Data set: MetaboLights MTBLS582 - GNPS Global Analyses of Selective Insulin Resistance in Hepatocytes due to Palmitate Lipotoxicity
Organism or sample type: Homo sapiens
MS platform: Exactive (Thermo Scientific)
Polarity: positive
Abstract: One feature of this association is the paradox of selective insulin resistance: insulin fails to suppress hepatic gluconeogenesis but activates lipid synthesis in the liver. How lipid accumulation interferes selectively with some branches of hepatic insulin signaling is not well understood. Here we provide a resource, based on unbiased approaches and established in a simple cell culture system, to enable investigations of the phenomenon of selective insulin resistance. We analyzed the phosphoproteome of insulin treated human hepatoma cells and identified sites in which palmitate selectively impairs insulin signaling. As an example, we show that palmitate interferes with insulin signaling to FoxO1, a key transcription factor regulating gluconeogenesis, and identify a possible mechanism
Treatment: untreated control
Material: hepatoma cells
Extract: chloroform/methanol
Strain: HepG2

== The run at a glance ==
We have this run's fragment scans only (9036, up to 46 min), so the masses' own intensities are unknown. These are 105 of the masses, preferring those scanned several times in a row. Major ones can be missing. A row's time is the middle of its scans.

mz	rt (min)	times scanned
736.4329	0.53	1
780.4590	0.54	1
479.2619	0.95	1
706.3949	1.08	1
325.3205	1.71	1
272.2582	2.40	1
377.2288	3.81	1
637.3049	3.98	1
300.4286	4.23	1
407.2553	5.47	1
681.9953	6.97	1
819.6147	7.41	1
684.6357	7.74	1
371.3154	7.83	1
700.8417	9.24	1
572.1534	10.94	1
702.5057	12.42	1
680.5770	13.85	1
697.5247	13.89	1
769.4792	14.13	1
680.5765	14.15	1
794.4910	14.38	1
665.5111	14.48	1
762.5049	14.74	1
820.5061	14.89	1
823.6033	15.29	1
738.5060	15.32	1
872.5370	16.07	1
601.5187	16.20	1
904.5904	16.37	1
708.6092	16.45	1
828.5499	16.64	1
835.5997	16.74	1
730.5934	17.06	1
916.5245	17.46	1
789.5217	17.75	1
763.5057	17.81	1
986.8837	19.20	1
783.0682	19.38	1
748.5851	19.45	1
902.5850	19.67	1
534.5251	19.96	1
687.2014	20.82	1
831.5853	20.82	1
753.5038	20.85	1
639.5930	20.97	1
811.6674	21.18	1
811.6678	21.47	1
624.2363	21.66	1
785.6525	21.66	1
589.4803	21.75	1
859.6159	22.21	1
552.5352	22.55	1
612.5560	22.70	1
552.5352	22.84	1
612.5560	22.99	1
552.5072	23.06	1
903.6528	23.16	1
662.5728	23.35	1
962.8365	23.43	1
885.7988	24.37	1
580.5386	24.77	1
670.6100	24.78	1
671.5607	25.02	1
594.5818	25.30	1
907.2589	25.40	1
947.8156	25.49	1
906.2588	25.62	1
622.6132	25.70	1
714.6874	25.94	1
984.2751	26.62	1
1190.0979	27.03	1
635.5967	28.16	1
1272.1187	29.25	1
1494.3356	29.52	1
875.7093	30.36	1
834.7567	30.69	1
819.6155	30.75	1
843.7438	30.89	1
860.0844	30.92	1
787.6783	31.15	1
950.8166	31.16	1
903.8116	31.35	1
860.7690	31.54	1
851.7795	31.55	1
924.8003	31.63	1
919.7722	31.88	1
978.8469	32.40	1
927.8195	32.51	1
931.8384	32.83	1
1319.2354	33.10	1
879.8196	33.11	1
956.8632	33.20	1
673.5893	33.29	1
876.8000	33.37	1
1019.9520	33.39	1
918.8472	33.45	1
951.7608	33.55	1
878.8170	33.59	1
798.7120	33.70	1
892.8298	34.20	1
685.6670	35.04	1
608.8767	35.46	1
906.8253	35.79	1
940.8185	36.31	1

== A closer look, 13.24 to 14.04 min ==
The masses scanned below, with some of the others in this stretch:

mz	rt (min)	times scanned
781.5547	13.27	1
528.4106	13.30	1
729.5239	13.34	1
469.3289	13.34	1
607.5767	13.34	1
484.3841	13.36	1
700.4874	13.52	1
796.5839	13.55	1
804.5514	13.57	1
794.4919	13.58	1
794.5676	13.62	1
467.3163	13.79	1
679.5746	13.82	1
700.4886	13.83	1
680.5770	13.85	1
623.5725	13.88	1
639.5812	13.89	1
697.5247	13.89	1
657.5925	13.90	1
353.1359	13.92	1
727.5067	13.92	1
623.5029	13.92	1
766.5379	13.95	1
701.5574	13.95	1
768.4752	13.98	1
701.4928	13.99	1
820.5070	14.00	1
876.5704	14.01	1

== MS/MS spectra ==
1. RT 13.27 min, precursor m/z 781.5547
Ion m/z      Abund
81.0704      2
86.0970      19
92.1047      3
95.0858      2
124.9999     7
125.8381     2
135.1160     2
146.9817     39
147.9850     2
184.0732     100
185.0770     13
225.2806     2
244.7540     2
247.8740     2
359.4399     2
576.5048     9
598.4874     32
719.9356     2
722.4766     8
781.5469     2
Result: Best ion formula, uncertain: C42H80NNaO8P+. The selected precursor is its M+1 isotope peak.

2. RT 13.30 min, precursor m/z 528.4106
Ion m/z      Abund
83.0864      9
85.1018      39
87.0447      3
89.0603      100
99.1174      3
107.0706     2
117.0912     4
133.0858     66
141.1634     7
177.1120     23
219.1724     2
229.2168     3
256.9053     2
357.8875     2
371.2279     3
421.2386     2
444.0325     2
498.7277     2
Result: Tentatively CCCCCCCCCCOCCOCCOCCOCCOCCOCCOCCOCCO or a related isomer (C26H54O9, [M+NH4]+).
Ranked candidates for C26H54O9 [M+NH4]+: CCCCCCCCCCOCCOCCOCCOCCOCCOCCOCCOCCO 0.47 | CC(C)CCCCCCCOCCOCCOCCOCCOCCOCCOCCOCCO 0.08 | CCCCCC(CCC)COCCOCCOCCOCCOCCOCCOCCOCCO 0.04 | other 0.41

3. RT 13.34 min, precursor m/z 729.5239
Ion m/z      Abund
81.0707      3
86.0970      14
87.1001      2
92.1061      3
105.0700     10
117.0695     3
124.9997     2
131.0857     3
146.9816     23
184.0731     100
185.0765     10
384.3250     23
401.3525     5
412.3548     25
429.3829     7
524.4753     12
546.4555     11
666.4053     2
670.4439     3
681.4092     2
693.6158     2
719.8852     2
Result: Best ion formula, uncertain: C38H76NNaO8P+. The selected precursor is its M+1 isotope peak.

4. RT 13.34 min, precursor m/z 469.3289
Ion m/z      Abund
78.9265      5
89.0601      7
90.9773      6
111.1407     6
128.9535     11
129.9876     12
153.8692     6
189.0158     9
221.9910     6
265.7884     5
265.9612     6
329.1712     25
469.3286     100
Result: Best ion formula, uncertain: C28H46NaO4+. This scan alone may not settle the call.

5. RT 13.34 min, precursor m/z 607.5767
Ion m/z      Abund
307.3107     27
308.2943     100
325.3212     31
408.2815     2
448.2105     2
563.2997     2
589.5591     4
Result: Best ion formula, uncertain: C38H75N2O3+. This ion alone may not settle the call.

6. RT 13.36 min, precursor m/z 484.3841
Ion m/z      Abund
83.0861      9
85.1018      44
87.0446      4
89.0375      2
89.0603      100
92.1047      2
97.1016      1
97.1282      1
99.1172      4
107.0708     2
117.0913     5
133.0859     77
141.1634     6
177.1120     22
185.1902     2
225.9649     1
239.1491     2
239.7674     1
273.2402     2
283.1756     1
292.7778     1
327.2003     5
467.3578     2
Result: Tentatively CCCCCCCCCCOCCOCCOCCOCCOCCOCCOCCO or a related isomer (C24H50O8, [M+NH4]+).

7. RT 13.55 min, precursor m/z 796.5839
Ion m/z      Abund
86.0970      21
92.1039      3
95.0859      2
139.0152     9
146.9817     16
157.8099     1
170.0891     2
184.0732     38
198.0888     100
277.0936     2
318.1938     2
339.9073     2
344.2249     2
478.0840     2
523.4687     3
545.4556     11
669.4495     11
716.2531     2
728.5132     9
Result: Likely formula C45H82NO8P ([M+H]+, ion C45H83NO8P+).
Ranked candidates for C45H83NO8P [M]+: CCCCCC=CCC=CCC=CCC=CCCCC(=O)OC(COC(=O)CCCCCCCCCCCCCCC)COP(=O)(OC)OCC[N+](C)(C)C (in silico) 0.06 | CCCCCC=CCC=CCCCCCCCC(=O)OCC(COP(=O)(OC)OCC[N+](C)(C)C)OC(=O)CCCCCCCC=CCC=CCCCCC (in silico) 0.06 | other 0.88

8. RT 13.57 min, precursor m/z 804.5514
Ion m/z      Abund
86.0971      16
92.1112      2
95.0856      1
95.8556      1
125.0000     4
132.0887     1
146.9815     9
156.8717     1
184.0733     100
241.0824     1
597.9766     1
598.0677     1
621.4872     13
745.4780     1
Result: Likely formula C46H78NO8P ([M+H]+, ion C46H79NO8P+).

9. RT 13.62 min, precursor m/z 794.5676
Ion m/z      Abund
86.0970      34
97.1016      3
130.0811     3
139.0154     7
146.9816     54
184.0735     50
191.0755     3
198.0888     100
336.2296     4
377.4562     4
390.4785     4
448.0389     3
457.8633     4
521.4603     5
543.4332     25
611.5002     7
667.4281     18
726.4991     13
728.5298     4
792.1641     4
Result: Best ion formula, uncertain: C45H81NO8P+.

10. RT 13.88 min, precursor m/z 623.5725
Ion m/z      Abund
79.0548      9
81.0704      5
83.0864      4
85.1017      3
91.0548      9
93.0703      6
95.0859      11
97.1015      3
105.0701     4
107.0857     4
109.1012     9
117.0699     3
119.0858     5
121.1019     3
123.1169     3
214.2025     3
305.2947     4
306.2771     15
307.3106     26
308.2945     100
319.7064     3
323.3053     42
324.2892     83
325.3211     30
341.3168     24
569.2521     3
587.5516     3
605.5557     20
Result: Likely formula C38H74N2O4 ([M+H]+, ion C38H75N2O4+).

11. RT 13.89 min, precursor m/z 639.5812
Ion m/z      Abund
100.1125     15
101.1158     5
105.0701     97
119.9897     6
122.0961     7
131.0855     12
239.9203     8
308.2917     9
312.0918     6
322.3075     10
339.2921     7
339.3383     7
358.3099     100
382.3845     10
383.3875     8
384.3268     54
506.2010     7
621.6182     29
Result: Fragments with one fitting formula: 131.0855 C10H11+, 105.0701 C8H9+, 100.1125 C6H14N+.

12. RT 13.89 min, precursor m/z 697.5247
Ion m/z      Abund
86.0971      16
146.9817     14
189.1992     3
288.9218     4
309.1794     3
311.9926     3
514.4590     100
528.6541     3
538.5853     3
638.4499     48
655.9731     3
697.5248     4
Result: Composition C37H75N2NaO6P+; not identified further.

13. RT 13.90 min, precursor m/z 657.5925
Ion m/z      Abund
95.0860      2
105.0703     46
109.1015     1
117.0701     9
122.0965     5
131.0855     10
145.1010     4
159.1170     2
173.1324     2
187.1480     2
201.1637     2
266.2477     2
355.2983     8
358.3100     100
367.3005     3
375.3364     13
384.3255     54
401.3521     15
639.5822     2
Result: Best ion formula, uncertain: C42H77N2O3+.

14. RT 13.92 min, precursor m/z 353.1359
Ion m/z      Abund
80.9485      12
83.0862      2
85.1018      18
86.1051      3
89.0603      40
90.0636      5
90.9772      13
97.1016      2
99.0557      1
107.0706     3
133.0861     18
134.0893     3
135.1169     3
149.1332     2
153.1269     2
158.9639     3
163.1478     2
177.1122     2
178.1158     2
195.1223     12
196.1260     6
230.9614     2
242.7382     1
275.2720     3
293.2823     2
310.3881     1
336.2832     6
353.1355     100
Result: Candidate ion formulas, none certain: C19H22NaO5+, score 0.10. Fragments with one fitting formula: 135.1169 C10H15+, 133.0861 C6H13O3+, 107.0706 C4H11O3+, 89.0603 C4H9O2+, 85.1018 C6H13+. Commonly read as 133.0861 (polyethylene glycol unit), 89.0603 (polyethylene glycol unit), though other structures fit.

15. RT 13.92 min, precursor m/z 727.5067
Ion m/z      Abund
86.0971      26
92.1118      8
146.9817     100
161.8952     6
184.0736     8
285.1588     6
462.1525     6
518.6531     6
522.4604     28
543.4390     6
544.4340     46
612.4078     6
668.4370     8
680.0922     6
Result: Tentatively the lipid PC 30:1 (C38H74NO8P, [M+Na]+). The selected precursor is its M+1 isotope peak.

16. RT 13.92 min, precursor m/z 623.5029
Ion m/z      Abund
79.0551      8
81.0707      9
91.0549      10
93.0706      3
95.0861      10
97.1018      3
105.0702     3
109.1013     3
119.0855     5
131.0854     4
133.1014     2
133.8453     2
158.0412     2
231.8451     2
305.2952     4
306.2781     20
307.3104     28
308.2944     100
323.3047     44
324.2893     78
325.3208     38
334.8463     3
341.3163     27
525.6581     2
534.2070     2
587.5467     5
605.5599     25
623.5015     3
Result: Fragments with one fitting formula: 95.0861 C7H11+, 91.0549 C7H7+.

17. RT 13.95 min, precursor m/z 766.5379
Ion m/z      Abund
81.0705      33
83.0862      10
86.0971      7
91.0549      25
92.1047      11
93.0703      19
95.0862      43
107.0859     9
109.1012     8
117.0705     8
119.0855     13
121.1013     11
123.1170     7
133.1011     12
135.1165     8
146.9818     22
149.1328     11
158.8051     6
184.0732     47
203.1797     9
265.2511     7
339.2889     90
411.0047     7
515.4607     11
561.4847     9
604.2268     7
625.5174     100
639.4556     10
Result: Composition C43H77NO8P+; not identified further.

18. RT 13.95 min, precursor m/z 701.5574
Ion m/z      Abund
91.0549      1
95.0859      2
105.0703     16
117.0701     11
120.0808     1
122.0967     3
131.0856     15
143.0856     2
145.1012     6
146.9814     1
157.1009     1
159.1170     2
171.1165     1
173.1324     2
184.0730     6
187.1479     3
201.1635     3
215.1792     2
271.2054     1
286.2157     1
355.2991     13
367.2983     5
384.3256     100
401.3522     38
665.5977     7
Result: Fragments with one fitting formula: 145.1012 C11H13+, 131.0856 C10H11+, 117.0701 C9H9+, 105.0703 C8H9+.

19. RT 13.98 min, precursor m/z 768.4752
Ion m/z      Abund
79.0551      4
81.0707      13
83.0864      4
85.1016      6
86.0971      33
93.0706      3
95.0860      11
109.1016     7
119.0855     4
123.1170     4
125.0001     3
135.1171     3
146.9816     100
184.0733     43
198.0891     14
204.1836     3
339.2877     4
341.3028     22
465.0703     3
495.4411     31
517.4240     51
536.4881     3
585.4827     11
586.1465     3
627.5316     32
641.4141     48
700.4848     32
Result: Fragments with one fitting formula: 109.1016 C8H13+, 95.0860 C7H11+, 86.0971 C5H12N+, 85.1016 C6H13+, 81.0707 C6H9+.

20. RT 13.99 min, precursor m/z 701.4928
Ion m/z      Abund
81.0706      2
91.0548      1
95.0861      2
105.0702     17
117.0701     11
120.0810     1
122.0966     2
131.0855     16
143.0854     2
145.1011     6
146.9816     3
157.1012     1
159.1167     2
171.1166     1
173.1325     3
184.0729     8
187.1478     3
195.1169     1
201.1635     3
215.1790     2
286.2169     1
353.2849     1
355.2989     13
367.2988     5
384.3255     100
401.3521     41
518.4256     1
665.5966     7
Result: Tentatively the lipid PC 28:0 (C36H72NO8P, [M+Na]+). The selected precursor is its M+1 isotope peak.

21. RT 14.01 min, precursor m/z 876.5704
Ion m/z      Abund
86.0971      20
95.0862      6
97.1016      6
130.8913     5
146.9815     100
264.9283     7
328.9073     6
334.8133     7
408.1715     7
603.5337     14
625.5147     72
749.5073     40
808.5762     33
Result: Fragments with one fitting formula: 97.1016 C7H13+, 95.0862 C7H11+, 86.0971 C5H12N+. Commonly read as 86.0971 (leucine or isoleucine immonium), though other structures fit.

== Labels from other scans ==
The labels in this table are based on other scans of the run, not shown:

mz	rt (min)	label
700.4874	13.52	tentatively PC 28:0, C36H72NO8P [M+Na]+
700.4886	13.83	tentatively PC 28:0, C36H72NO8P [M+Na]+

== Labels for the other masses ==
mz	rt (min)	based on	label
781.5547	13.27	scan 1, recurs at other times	perhaps an isotope peak of C42H80NNaO8P+ (perhaps background, or a peak's tail)
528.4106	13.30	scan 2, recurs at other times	tentatively CCCCCCCCCCOCCOCCOCCOCCOCCOCCOCCOCCO or an isomer, C26H54O9 [M+NH4]+, usually a lab contaminant (perhaps background, or a peak's tail)
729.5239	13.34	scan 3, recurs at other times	perhaps an isotope peak of C38H76NNaO8P+ (perhaps background, or a peak's tail)
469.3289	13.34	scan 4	tentatively C28H46NaO4+
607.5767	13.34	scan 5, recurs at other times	tentatively C38H75N2O3+ (perhaps background, or a peak's tail)
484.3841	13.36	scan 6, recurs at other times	tentatively CCCCCCCCCCOCCOCCOCCOCCOCCOCCOCCO or an isomer, C24H50O8 [M+NH4]+, usually a lab contaminant (perhaps background, or a peak's tail)
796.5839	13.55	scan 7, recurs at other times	probably C45H82NO8P [M+H]+ (perhaps background, or a peak's tail)
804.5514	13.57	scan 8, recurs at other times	probably C46H78NO8P [M+H]+ (perhaps background, or a peak's tail)
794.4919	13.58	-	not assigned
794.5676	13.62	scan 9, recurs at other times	tentatively C45H81NO8P+ (perhaps background, or a peak's tail)
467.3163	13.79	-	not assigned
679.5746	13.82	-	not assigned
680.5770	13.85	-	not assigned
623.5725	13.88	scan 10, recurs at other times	probably C38H74N2O4 [M+H]+ (perhaps background, or a peak's tail)
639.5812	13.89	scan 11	not assigned
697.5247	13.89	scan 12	probably C37H75N2NaO6P+
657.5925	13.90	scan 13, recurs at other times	tentatively C42H77N2O3+ (perhaps background, or a peak's tail)
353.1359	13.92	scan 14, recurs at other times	not assigned (perhaps background, or a peak's tail)
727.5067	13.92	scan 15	perhaps an isotope peak of C38H74NNaO8P+
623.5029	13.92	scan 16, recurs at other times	not assigned (perhaps background, or a peak's tail)
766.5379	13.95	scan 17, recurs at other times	C43H77NO8P+ (perhaps background, or a peak's tail)
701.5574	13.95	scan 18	not assigned
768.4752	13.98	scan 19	not assigned
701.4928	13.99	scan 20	perhaps an isotope peak of C36H72NNaO8P+
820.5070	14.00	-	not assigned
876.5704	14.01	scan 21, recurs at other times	not assigned (perhaps background, or a peak's tail)